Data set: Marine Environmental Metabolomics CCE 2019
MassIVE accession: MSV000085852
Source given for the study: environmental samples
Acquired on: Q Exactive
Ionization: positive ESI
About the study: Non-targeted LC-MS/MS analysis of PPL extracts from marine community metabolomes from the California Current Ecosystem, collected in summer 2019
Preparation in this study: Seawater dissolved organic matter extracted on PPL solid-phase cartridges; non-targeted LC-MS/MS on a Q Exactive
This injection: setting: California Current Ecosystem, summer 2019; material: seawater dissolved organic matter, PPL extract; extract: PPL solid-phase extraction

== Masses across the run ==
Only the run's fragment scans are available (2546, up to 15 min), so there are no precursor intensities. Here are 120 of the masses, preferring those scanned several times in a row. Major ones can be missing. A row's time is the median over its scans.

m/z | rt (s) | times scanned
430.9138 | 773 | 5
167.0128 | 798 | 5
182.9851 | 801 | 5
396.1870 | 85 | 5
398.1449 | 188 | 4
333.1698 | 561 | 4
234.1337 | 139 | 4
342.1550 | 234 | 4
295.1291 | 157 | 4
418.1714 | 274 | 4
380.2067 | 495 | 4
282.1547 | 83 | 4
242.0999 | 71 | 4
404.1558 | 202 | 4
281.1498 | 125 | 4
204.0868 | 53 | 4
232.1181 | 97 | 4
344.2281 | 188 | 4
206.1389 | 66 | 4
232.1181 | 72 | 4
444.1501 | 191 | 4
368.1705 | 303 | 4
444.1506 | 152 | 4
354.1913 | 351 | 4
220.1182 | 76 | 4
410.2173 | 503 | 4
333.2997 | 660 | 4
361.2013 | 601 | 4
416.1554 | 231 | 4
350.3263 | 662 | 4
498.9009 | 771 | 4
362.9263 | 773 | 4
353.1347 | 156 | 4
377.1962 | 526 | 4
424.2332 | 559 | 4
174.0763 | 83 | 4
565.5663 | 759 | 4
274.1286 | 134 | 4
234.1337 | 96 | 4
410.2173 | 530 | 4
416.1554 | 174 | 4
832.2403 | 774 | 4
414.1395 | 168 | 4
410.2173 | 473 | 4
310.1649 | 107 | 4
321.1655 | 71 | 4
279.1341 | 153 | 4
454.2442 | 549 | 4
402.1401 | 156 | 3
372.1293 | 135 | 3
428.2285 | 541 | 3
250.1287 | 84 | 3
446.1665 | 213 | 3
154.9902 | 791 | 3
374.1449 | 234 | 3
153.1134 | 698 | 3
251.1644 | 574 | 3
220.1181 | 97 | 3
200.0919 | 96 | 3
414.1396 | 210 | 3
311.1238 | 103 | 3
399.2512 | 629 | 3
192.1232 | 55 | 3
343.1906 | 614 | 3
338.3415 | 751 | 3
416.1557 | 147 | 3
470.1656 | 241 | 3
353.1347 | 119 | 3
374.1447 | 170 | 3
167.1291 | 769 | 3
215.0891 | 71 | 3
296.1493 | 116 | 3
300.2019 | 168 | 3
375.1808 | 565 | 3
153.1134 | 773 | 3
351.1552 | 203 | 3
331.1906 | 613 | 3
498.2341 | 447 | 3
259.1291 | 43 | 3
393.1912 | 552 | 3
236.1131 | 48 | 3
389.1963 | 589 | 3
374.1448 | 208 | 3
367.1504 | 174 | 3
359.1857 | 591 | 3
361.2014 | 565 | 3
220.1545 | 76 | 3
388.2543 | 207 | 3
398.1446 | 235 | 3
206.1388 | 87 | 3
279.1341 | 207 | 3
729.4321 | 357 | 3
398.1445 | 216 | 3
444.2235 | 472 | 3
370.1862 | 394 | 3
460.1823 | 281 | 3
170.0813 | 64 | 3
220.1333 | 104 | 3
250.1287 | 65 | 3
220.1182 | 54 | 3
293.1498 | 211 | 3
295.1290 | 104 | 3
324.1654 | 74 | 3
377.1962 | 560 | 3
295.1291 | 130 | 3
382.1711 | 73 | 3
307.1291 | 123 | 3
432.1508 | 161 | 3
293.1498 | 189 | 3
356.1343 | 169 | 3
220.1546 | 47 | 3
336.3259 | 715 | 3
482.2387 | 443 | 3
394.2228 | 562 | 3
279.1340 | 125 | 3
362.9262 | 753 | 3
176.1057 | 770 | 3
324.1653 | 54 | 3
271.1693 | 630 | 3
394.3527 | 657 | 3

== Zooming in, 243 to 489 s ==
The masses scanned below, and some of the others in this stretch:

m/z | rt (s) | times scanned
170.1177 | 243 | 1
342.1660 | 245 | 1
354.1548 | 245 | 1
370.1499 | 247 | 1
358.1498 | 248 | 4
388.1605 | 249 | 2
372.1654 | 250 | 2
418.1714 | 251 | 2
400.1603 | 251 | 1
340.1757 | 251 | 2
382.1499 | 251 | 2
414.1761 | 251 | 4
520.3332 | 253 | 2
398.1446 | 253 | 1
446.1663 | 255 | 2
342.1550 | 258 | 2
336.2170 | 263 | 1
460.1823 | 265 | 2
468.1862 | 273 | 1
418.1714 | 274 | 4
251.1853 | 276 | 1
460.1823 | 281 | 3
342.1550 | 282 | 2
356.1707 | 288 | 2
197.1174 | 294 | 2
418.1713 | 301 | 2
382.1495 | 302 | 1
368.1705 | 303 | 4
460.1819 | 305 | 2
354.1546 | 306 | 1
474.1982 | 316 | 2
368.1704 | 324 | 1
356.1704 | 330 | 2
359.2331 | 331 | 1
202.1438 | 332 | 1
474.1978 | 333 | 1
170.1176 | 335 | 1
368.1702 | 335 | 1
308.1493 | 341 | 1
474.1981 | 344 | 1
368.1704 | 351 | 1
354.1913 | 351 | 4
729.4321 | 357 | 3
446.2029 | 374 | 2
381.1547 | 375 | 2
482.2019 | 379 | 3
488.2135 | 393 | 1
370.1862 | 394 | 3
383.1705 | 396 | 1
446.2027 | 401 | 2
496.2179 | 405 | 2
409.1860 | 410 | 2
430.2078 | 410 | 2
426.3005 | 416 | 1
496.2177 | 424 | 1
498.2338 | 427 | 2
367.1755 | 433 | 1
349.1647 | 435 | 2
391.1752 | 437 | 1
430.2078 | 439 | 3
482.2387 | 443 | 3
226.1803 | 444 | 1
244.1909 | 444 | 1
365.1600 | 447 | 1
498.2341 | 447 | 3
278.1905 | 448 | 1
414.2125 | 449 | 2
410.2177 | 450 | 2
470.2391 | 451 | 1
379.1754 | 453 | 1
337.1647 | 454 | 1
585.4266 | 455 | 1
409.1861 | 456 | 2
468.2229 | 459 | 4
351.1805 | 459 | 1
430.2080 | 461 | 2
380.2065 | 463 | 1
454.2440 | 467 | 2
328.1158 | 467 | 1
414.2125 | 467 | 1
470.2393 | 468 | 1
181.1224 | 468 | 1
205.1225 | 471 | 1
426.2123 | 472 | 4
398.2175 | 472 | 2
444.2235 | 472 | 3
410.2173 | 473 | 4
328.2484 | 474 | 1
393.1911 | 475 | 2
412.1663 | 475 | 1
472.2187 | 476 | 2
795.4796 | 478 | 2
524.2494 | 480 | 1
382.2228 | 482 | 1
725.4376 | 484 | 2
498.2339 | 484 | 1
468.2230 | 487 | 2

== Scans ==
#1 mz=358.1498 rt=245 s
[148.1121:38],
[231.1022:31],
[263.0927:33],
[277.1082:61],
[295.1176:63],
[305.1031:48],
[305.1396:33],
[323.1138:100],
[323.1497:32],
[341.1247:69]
The ion is C16H24NO8+. Estimated probability 1.00.
Fragment ions: 341.1247: C16H21O8+; 323.1138: C16H19O7+; 305.1031: C16H17O6+; 277.1082: C15H17O5+; 263.0927: C14H15O5+; 231.1022: C14H15O3+

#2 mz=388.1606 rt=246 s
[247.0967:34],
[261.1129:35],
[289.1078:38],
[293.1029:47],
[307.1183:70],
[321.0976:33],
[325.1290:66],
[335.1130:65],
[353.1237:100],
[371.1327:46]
Ion C17H26NO9+, likely [M+NH4]+ of C17H22O9; structure open. Estimated probability 0.98. Likely class: Prenol lipids.
Fragment ions: 353.1237: C17H21O8+; 335.1130: C17H19O7+; 325.1290: C16H21O7+; 321.0976: C16H17O7+; 307.1183: C16H19O6+; 293.1029: C15H17O6+; 289.1078: C16H17O5+; 261.1129: C15H17O4+; 247.0967: C14H15O4+

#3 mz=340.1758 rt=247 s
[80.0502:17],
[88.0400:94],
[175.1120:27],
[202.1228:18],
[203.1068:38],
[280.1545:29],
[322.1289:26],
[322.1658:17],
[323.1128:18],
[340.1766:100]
Ion C17H26NO6+, likely [M+H]+ of C17H25NO6; structure open. Estimated probability 0.72.
Fragment ions: 340.1766: C17H26NO6+ (precursor); 322.1658: C17H24NO5+; 280.1545: C15H22NO4+; 203.1068: C13H15O2+; 202.1228: C13H16NO+; 175.1120: C12H15O+; 88.0400: C3H6NO2+; 80.0502: C5H6N+

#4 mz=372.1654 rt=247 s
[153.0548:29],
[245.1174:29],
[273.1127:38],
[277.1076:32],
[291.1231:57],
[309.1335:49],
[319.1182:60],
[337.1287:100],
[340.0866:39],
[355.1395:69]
The ion is C17H26NO8+. Estimated probability 1.00.
Fragment ions: 355.1395: C17H23O8+; 337.1287: C17H21O7+; 319.1182: C17H19O6+; 309.1335: C16H21O6+; 291.1231: C16H19O5+; 277.1076: C15H17O5+; 273.1127: C16H17O4+; 245.1174: C15H17O3+; 153.0548: C8H9O3+

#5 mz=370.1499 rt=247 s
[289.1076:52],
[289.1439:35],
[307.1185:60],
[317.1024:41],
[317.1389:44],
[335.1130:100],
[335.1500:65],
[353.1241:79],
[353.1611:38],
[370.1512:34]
The ion is C17H24NO8+. Estimated probability 0.99.
Fragment ions: 370.1512: C17H24NO8+ (precursor); 353.1241: C17H21O8+; 335.1130: C17H19O7+; 317.1024: C17H17O6+; 307.1185: C16H19O6+; 289.1076: C16H17O5+

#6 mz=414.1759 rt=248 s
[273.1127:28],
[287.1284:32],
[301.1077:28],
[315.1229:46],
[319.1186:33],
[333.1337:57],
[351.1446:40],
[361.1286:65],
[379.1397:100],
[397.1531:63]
Ion C19H28NO9+, likely [M+NH4]+ of C19H24O9; structure open. Estimated probability 0.98.
Fragment ions: 379.1397: C19H23O8+; 361.1286: C19H21O7+; 351.1446: C18H23O7+; 333.1337: C18H21O6+; 319.1186: C17H19O6+; 315.1229: C18H19O5+; 301.1077: C17H17O5+; 287.1284: C17H19O4+; 273.1127: C16H17O4+

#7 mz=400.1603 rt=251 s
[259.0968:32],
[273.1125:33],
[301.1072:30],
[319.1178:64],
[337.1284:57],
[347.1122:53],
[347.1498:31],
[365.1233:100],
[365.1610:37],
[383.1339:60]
Ion C18H26NO9+, likely [M+NH4]+ of C18H22O9; structure open. Estimated probability 0.97.
Fragment ions: 383.1339: C18H23O9+; 365.1233: C18H21O8+; 337.1284: C17H21O7+; 319.1178: C17H19O6+; 301.1072: C17H17O5+; 273.1125: C16H17O4+; 259.0968: C15H15O4+

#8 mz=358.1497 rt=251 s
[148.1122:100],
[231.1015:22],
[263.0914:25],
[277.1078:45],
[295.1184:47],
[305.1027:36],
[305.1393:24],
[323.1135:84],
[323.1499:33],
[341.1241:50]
The ion is C16H24NO8+. Estimated probability 1.00.
Fragment ions: 341.1241: C16H21O8+; 323.1135: C16H19O7+; 305.1027: C16H17O6+; 295.1184: C15H19O6+; 277.1078: C15H17O5+; 263.0914: C14H15O5+

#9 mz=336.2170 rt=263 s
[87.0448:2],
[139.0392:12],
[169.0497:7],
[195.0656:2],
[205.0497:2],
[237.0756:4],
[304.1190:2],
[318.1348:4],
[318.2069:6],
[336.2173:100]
The ion is C19H30NO4+. Estimated probability 0.99.
Fragment ions: 336.2173: C19H30NO4+ (precursor); 318.2069: C19H28NO3+; 195.0656: C10H11O4+; 169.0497: C8H9O4+; 139.0392: C7H7O3+; 87.0448: C4H7O2+

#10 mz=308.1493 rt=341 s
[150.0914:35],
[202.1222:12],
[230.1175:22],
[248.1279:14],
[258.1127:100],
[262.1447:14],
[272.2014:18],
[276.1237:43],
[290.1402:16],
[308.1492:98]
The ion is C16H22NO5+. Estimated probability 1.00.
Fragment ions: 308.1492: C16H22NO5+ (precursor); 290.1402: C16H20NO4+; 276.1237: C15H18NO4+; 262.1447: C15H20NO3+; 258.1127: C15H16NO3+; 150.0914: C9H12NO+

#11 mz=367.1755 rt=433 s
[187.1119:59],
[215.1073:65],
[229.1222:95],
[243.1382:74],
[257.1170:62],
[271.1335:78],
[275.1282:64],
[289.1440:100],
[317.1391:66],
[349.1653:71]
Ion C19H27O7+, likely [M+H]+ of C19H26O7; structure open. Estimated probability 0.93.
Fragment ions: 349.1653: C19H25O6+; 317.1391: C18H21O5+; 289.1440: C17H21O4+; 275.1282: C16H19O4+; 271.1335: C17H19O3+; 243.1382: C16H19O2+; 215.1073: C14H15O2+; 187.1119: C13H15O+

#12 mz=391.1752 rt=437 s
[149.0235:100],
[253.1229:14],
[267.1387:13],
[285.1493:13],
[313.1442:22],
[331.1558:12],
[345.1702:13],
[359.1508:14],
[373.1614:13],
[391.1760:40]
The ion is C21H27O7+. Estimated probability 1.00.
Fragment ions: 391.1760: C21H27O7+ (precursor); 359.1508: C20H23O6+; 345.1702: C20H25O5+; 331.1558: C19H23O5+; 313.1442: C19H21O4+; 285.1493: C18H21O3+; 267.1387: C18H19O2+; 253.1229: C17H17O2+; 149.0235: C8H5O3+

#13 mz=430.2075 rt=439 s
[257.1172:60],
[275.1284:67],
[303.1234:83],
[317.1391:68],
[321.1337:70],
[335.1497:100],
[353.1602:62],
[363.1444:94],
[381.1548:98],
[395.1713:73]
Ion C20H32NO9+, likely [M+NH4]+ of C20H28O9; structure open. Estimated probability 0.98.
Fragment ions: 395.1713: C20H27O8+; 381.1548: C19H25O8+; 363.1444: C19H23O7+; 353.1602: C18H25O7+; 335.1497: C18H23O6+; 321.1337: C17H21O6+; 317.1391: C18H21O5+; 303.1234: C17H19O5+

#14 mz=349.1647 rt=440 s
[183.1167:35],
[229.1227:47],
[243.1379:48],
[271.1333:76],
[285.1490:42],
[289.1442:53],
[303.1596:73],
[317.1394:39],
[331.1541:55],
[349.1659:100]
Appears at about the same time as scan 11, and together they fit one molecule, C19H26O7, as [M+H]+ there and [M+H-H2O]+ here. So this ion is probably C19H25O6+.
Fragment ions: 349.1659: C19H25O6+ (precursor); 331.1541: C19H23O5+; 317.1394: C18H21O5+; 303.1596: C18H23O4+; 289.1442: C17H21O4+; 285.1490: C18H21O3+; 271.1333: C17H19O3+; 229.1227: C15H17O2+; 183.1167: C14H15+

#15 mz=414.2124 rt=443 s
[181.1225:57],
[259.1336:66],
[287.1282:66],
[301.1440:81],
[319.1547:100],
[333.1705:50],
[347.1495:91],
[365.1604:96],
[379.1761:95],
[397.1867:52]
Ion C20H32NO8+, likely [M+NH4]+ of C20H28O8; structure open. Estimated probability 1.00.
Fragment ions: 397.1867: C20H29O8+; 379.1761: C20H27O7+; 365.1604: C19H25O7+; 347.1495: C19H23O6+; 333.1705: C19H25O5+; 319.1547: C18H23O5+; 301.1440: C18H21O4+; 287.1282: C17H19O4+; 181.1225: C11H17O2+

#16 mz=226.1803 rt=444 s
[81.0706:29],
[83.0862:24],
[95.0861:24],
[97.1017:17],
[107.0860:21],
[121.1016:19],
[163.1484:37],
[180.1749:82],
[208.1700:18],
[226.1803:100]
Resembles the [M+H-H2O]+ spectrum of Brassylic acid (O=C(O)CCCCCCCCCCCC(=O)O, m/z 227.1642); the precursor differs by +HN -O. 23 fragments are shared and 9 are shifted. That gives C13H24NO2+. Suggests O replaced by NH (such as acid to amide). The link is tentative.
Fragment ions: 226.1803: C13H24NO2+ (precursor); 208.1700: C13H22NO+; 180.1749: C12H22N+; 163.1484: C12H19+; 121.1016: C9H13+; 107.0860: C8H11+; 97.1017: C7H13+; 95.0861: C7H11+; 83.0862: C6H11+; 81.0706: C6H9+

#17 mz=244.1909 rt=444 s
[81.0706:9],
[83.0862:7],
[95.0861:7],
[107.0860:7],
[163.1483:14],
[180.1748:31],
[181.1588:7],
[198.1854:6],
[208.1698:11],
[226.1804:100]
Ion C13H26NO3+, likely [M+H]+ of C13H25NO3; structure open. Estimated probability 0.99. Likely class: Fatty Acyls.
Fragment ions: 226.1804: C13H24NO2+; 208.1698: C13H22NO+; 198.1854: C12H24NO+; 181.1588: C12H21O+; 180.1748: C12H22N+; 163.1483: C12H19+; 107.0860: C8H11+; 95.0861: C7H11+; 83.0862: C6H11+; 81.0706: C6H9+
Candidates for C13H25NO3 [M+H]+, with the chance of each: 13-amino-13-oxotridecanoic acid, NC(=O)CCCCCCCCCCCC(=O)O (in silico), p=21%; none of these, p=79%

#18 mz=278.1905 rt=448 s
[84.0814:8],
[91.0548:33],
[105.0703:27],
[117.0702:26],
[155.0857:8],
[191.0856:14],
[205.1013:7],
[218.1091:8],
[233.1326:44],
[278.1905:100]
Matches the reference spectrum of Amitriptyline. Formula C20H23N, ion [M+H]+, structure CN(C)CCC=C1c2ccccc2CCc2ccccc21. Class: Benzenoids > Dibenzocycloheptenes.
Fragment ions: 278.1905: C20H24N+ (precursor); 233.1326: C18H17+; 218.1091: C17H14+•; 205.1013: C16H13+; 191.0856: C15H11+; 155.0857: C12H11+; 117.0702: C9H9+; 105.0703: C8H9+; 91.0548: C7H7+ benzyl/tropylium; 84.0814: C5H10N+

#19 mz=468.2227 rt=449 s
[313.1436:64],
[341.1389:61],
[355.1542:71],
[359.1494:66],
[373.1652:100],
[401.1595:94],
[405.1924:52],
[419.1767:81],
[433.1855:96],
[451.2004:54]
Ion C23H34NO9+, likely [M+NH4]+ of C23H30O9; structure open. Estimated probability 0.97.
Fragment ions: 405.1924: C22H29O7+; 401.1595: C22H25O7+; 373.1652: C21H25O6+; 359.1494: C20H23O6+; 355.1542: C21H23O5+; 341.1389: C20H21O5+

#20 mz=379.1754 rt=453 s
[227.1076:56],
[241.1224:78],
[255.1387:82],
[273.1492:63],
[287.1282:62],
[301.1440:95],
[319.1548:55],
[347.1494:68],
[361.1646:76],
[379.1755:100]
The ion is C20H27O7+. Estimated probability 1.00.
Fragment ions: 379.1755: C20H27O7+ (precursor); 361.1646: C20H25O6+; 347.1494: C19H23O6+; 319.1548: C18H23O5+; 301.1440: C18H21O4+; 287.1282: C17H19O4+; 273.1492: C17H21O3+; 255.1387: C17H19O2+; 241.1224: C16H17O2+; 227.1076: C15H15O2+

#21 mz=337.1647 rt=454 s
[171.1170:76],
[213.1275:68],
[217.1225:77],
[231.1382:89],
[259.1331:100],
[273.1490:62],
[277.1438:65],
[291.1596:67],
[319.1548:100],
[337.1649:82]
The ion is C18H25O6+. Estimated probability 1.00.
Fragment ions: 337.1649: C18H25O6+ (precursor); 319.1548: C18H23O5+; 291.1596: C17H23O4+; 277.1438: C16H21O4+; 273.1490: C17H21O3+; 259.1331: C16H19O3+; 231.1382: C15H19O2+; 217.1225: C14H17O2+; 213.1275: C15H17O+; 171.1170: C13H15+

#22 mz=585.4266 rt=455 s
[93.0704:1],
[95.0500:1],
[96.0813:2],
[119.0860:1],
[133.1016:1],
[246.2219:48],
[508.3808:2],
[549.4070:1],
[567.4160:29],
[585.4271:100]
The ion is C35H57N2O5+. Estimated probability 0.99.
Fragment ions: 585.4271: C35H57N2O5+ (precursor); 567.4160: C35H55N2O4+; 246.2219: C17H28N+; 96.0813: C6H10N+

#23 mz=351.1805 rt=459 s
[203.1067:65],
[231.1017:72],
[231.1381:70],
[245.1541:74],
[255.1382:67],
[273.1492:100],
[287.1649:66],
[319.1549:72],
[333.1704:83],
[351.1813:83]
Ion C19H27O6+, likely [M+H]+ of C19H26O6; structure open. Estimated probability 0.85.
Fragment ions: 351.1813: C19H27O6+ (precursor); 333.1704: C19H25O5+; 319.1549: C18H23O5+; 287.1649: C18H23O3+; 273.1492: C17H21O3+; 255.1382: C17H19O2+; 245.1541: C16H21O2+; 231.1381: C15H19O2+; 231.1017: C14H15O3+; 203.1067: C13H15O2+

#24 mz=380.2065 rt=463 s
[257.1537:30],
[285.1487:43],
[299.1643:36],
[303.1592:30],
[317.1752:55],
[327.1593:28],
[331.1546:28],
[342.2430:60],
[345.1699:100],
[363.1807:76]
Ion C20H30NO6+, likely [M+NH4]+ of C20H26O6; structure open. Estimated probability 0.95.
Fragment ions: 363.1807: C20H27O6+; 345.1699: C20H25O5+; 331.1546: C19H23O5+; 327.1593: C20H23O4+; 317.1752: C19H25O4+; 303.1592: C18H23O4+; 299.1643: C19H23O3+; 285.1487: C18H21O3+; 257.1537: C17H21O2+

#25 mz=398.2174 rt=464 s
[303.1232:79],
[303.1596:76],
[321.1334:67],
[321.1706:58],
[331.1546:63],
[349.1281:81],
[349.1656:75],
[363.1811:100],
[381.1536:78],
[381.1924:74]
Ion C20H32NO7+, likely [M+NH4]+ of C20H28O7; structure open. Estimated probability 0.94.
Fragment ions: 381.1924: C20H29O7+; 363.1811: C20H27O6+; 349.1656: C19H25O6+; 331.1546: C19H23O5+; 321.1706: C18H25O5+; 321.1334: C17H21O6+; 303.1596: C18H23O4+; 303.1232: C17H19O5+

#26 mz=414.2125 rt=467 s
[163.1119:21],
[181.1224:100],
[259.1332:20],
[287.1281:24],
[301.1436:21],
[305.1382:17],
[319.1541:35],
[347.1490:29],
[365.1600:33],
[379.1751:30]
Ion C20H32NO8+, likely [M+NH4]+ of C20H28O8; structure open. Estimated probability 0.96.
Fragment ions: 379.1751: C20H27O7+; 365.1600: C19H25O7+; 347.1490: C19H23O6+; 319.1541: C18H23O5+; 301.1436: C18H21O4+; 287.1281: C17H19O4+; 181.1224: C11H17O2+; 163.1119: C11H15O+

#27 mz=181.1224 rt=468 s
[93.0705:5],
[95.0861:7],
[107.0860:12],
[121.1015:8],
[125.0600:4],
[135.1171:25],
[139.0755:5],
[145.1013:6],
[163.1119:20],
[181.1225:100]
Putatively Dihydroactinidiolide (C11H16O2, [M+H]+): CC1(C)CCCC2(C)OC(=O)C=C12. Class: Organoheterocyclic compounds / Benzofurans.
Fragment ions: 181.1225: C11H17O2+ (precursor); 163.1119: C11H15O+; 145.1013: C11H13+; 139.0755: C8H11O2+; 135.1171: C10H15+; 125.0600: C7H9O2+; 121.1015: C9H13+; 107.0860: C8H11+; 95.0861: C7H11+; 93.0705: C7H9+

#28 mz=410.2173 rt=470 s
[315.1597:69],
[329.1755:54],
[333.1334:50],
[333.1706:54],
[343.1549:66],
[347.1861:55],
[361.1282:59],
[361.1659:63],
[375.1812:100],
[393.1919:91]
Ion C21H32NO7+, likely [M+NH4]+ of C21H28O7; structure open. Estimated probability 0.99.
Fragment ions: 393.1919: C21H29O7+; 375.1812: C21H27O6+; 361.1659: C20H25O6+; 347.1861: C20H27O5+; 343.1549: C20H23O5+; 333.1706: C19H25O5+; 333.1334: C18H21O6+; 329.1755: C20H25O4+; 315.1597: C19H23O4+

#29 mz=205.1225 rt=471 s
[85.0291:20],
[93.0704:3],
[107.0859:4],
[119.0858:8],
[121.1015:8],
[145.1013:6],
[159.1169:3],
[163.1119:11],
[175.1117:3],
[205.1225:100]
The ion is C13H17O2+. Estimated probability 1.00.
Fragment ions: 205.1225: C13H17O2+ (precursor); 175.1117: C12H15O+; 163.1119: C11H15O+; 159.1169: C12H15+; 145.1013: C11H13+; 121.1015: C9H13+; 119.0858: C9H11+; 107.0859: C8H11+; 93.0704: C7H9+; 85.0291: C4H5O2+

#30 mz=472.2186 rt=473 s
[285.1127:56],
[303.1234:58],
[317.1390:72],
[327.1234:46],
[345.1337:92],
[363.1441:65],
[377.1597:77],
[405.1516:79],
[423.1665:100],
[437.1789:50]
The ion is C22H34NO10+. Estimated probability 0.99.
Fragment ions: 423.1665: C21H27O9+; 377.1597: C20H25O7+; 363.1441: C19H23O7+; 345.1337: C19H21O6+; 327.1234: C19H19O5+

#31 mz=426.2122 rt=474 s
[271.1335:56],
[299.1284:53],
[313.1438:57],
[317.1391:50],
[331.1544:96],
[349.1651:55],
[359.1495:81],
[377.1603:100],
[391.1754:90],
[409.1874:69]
Ion C21H32NO8+, likely [M+NH4]+ of C21H28O8; structure open. Estimated probability 0.96.
Fragment ions: 409.1874: C21H29O8+; 391.1754: C21H27O7+; 377.1603: C20H25O7+; 359.1495: C20H23O6+; 349.1651: C19H25O6+; 331.1544: C19H23O5+; 317.1391: C18H21O5+; 313.1438: C19H21O4+; 299.1284: C18H19O4+

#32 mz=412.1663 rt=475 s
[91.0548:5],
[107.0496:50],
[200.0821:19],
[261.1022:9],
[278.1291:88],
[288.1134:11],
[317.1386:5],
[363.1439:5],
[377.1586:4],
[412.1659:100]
Tentative: Coelenteramide (C25H21N3O3, [M+H]+), O=C(Cc1ccc(O)cc1)Nc1ncc(-c2ccc(O)cc2)nc1Cc1ccccc1, or a close isomer.
Fragment ions: 412.1659: C25H22N3O3+ (precursor); 288.1134: C18H14N3O+; 278.1291: C17H16N3O+; 200.0821: C11H10N3O+; 107.0496: C7H7O+; 91.0548: C7H7+

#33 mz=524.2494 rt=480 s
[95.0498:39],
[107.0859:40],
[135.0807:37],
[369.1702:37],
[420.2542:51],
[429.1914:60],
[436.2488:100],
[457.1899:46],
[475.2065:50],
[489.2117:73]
Best ion formula, uncertain: C26H38NO10+. Estimated probability 0.58.
Fragment ions: 436.2488: C24H36O7+•; 429.1914: C24H29O7+; 420.2542: C24H36O6+•; 135.0807: C9H11O+; 107.0859: C8H11+; 95.0498: C6H7O+
Candidates for C26H34O10 [M+NH4]+, with the chance of each: limonoic acid, CC1(C)OC(CC(=O)O)C2(CO)C1CC(=O)C1(C)C2CCC(C)(C(O)c2ccoc2)C12OC2C(=O)O, p=13%; none of these, p=87%

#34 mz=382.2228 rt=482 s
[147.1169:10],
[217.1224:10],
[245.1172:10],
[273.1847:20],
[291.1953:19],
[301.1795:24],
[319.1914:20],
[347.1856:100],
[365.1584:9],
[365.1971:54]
Ion C20H32NO6+, likely [M+NH4]+ of C20H28O6; structure open. Estimated probability 1.00.
Fragment ions: 365.1971: C20H29O6+; 347.1856: C20H27O5+; 319.1914: C19H27O4+; 217.1224: C14H17O2+; 147.1169: C11H15+

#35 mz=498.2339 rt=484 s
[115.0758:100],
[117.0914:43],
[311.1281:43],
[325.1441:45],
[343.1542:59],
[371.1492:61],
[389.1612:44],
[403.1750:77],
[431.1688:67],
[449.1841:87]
Ion C24H36NO10+, likely [M+NH4]+ of C24H32O10; structure open. Estimated probability 0.96.
Fragment ions: 449.1841: C23H29O9+; 389.1612: C21H25O7+; 371.1492: C21H23O6+; 117.0914: C6H13O2+; 115.0758: C6H11O2+

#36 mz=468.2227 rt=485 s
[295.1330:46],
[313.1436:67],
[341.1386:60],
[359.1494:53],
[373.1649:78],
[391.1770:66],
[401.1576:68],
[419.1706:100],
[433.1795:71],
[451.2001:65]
Ion C23H34NO9+, likely [M+NH4]+ of C23H30O9; structure open. Estimated probability 0.94.
Fragment ions: 451.2001: C23H31O9+; 419.1706: C22H27O8+; 391.1770: C21H27O7+; 373.1649: C21H25O6+; 359.1494: C20H23O6+; 341.1386: C20H21O5+

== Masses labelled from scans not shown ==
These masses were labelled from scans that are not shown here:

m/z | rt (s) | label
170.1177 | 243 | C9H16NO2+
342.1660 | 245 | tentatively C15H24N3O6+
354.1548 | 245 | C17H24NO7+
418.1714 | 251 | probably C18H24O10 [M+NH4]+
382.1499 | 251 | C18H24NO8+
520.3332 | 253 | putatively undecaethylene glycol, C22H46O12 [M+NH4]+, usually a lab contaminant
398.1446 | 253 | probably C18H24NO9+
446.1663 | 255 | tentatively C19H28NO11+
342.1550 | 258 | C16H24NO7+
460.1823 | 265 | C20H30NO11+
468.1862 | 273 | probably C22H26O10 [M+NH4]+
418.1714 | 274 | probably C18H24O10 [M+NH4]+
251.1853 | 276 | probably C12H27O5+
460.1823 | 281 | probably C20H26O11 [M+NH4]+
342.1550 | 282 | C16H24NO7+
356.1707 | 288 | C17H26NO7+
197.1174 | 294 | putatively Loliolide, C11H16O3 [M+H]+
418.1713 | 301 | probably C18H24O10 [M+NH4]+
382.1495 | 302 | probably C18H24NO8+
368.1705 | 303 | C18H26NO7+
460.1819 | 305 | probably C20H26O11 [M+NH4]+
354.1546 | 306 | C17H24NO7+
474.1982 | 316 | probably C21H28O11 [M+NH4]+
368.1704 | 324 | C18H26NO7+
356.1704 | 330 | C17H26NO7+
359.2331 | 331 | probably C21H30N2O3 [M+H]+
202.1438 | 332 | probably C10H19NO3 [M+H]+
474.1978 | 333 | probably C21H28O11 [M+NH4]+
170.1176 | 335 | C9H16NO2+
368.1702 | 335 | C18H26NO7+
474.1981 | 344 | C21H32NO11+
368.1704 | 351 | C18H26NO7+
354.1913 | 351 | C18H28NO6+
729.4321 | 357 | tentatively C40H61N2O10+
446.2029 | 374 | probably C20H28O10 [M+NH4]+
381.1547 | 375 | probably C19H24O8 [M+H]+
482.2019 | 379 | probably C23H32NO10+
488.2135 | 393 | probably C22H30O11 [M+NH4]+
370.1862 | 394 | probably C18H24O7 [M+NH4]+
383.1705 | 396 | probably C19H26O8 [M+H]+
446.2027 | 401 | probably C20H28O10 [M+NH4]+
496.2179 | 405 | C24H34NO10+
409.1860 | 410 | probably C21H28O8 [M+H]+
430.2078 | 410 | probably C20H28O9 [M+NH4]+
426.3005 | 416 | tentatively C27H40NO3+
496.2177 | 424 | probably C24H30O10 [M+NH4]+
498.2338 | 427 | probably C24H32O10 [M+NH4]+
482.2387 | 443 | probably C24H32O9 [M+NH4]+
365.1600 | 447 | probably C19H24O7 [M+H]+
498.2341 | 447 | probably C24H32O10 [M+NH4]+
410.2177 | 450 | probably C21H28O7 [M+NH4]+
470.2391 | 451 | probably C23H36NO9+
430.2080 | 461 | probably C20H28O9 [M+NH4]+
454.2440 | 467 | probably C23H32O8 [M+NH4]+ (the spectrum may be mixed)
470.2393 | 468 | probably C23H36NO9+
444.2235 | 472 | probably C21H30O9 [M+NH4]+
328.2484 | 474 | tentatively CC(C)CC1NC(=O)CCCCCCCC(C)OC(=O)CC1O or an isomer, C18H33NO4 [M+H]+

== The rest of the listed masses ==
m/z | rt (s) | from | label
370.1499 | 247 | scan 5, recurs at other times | C17H24NO8+ (perhaps background, or a peak's tail)
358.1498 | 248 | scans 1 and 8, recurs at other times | C16H24NO8+ (perhaps background, or a peak's tail)
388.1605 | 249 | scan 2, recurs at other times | probably C17H22O9 [M+NH4]+ (perhaps background, or a peak's tail)
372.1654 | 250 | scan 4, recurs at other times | C17H26NO8+ (perhaps background, or a peak's tail)
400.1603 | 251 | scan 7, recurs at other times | probably C18H22O9 [M+NH4]+ (perhaps background, or a peak's tail)
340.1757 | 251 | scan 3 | probably C17H25NO6 [M+H]+
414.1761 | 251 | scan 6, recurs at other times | probably C19H24O9 [M+NH4]+ (perhaps background, or a peak's tail)
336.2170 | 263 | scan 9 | C19H30NO4+
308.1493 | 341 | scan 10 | C16H22NO5+
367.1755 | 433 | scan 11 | probably C19H26O7 [M+H]+
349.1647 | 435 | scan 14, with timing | probably [M+H-H2O]+ of the molecule that gives 367.1755 (C19H26O7)
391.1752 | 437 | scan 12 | C21H27O7+
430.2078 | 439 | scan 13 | probably C20H28O9 [M+NH4]+
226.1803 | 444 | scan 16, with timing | probably [M+H-H2O]+ of the molecule that gives 244.1909 (C13H25NO3)
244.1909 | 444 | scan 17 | probably C13H25NO3 [M+H]+
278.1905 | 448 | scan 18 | putatively Amitriptyline, C20H23N [M+H]+
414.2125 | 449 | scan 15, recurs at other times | probably C20H28O8 [M+NH4]+ (perhaps background, or a peak's tail)
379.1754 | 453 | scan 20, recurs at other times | C20H27O7+ (perhaps background, or a peak's tail)
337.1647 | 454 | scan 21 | C18H25O6+
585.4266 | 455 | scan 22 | C35H57N2O5+
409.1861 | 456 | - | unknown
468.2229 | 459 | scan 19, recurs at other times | probably C23H30O9 [M+NH4]+ (perhaps background, or a peak's tail)
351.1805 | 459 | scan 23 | probably C19H26O6 [M+H]+
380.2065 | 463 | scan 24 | probably C20H26O6 [M+NH4]+
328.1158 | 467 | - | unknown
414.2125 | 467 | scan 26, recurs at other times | probably C20H28O8 [M+NH4]+ (perhaps background, or a peak's tail)
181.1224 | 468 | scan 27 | putatively Dihydroactinidiolide, C11H16O2 [M+H]+
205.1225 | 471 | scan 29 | C13H17O2+
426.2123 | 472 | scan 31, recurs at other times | probably C21H28O8 [M+NH4]+ (perhaps background, or a peak's tail)
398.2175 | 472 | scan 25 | probably C20H28O7 [M+NH4]+
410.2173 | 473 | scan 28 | probably C21H28O7 [M+NH4]+
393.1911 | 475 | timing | probably [M+H]+ of the molecule that gives 410.2173 (C21H28O7)
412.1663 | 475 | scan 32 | tentatively Coelenteramide or an isomer, C25H21N3O3 [M+H]+
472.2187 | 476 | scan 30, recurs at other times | C22H34NO10+ (perhaps background, or a peak's tail)
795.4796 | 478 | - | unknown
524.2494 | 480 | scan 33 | tentatively C26H38NO10+
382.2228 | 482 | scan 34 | probably C20H28O6 [M+NH4]+
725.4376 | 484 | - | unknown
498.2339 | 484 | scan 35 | probably C24H32O10 [M+NH4]+
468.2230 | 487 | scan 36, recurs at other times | probably C23H30O9 [M+NH4]+ (perhaps background, or a peak's tail)

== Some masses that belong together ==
- At 433 s, 2 masses probably come from one molecule, C19H26O7: 367.1755 [M+H]+ and 349.1647 [M+H-H2O]+.
- At 444 s, 2 masses probably come from one molecule, C13H25NO3: 244.1909 [M+H]+ and 226.1803 [M+H-H2O]+.
- At 473 s, 2 masses probably come from one molecule, C21H28O7: 410.2173 [M+NH4]+ and 393.1911 [M+H]+.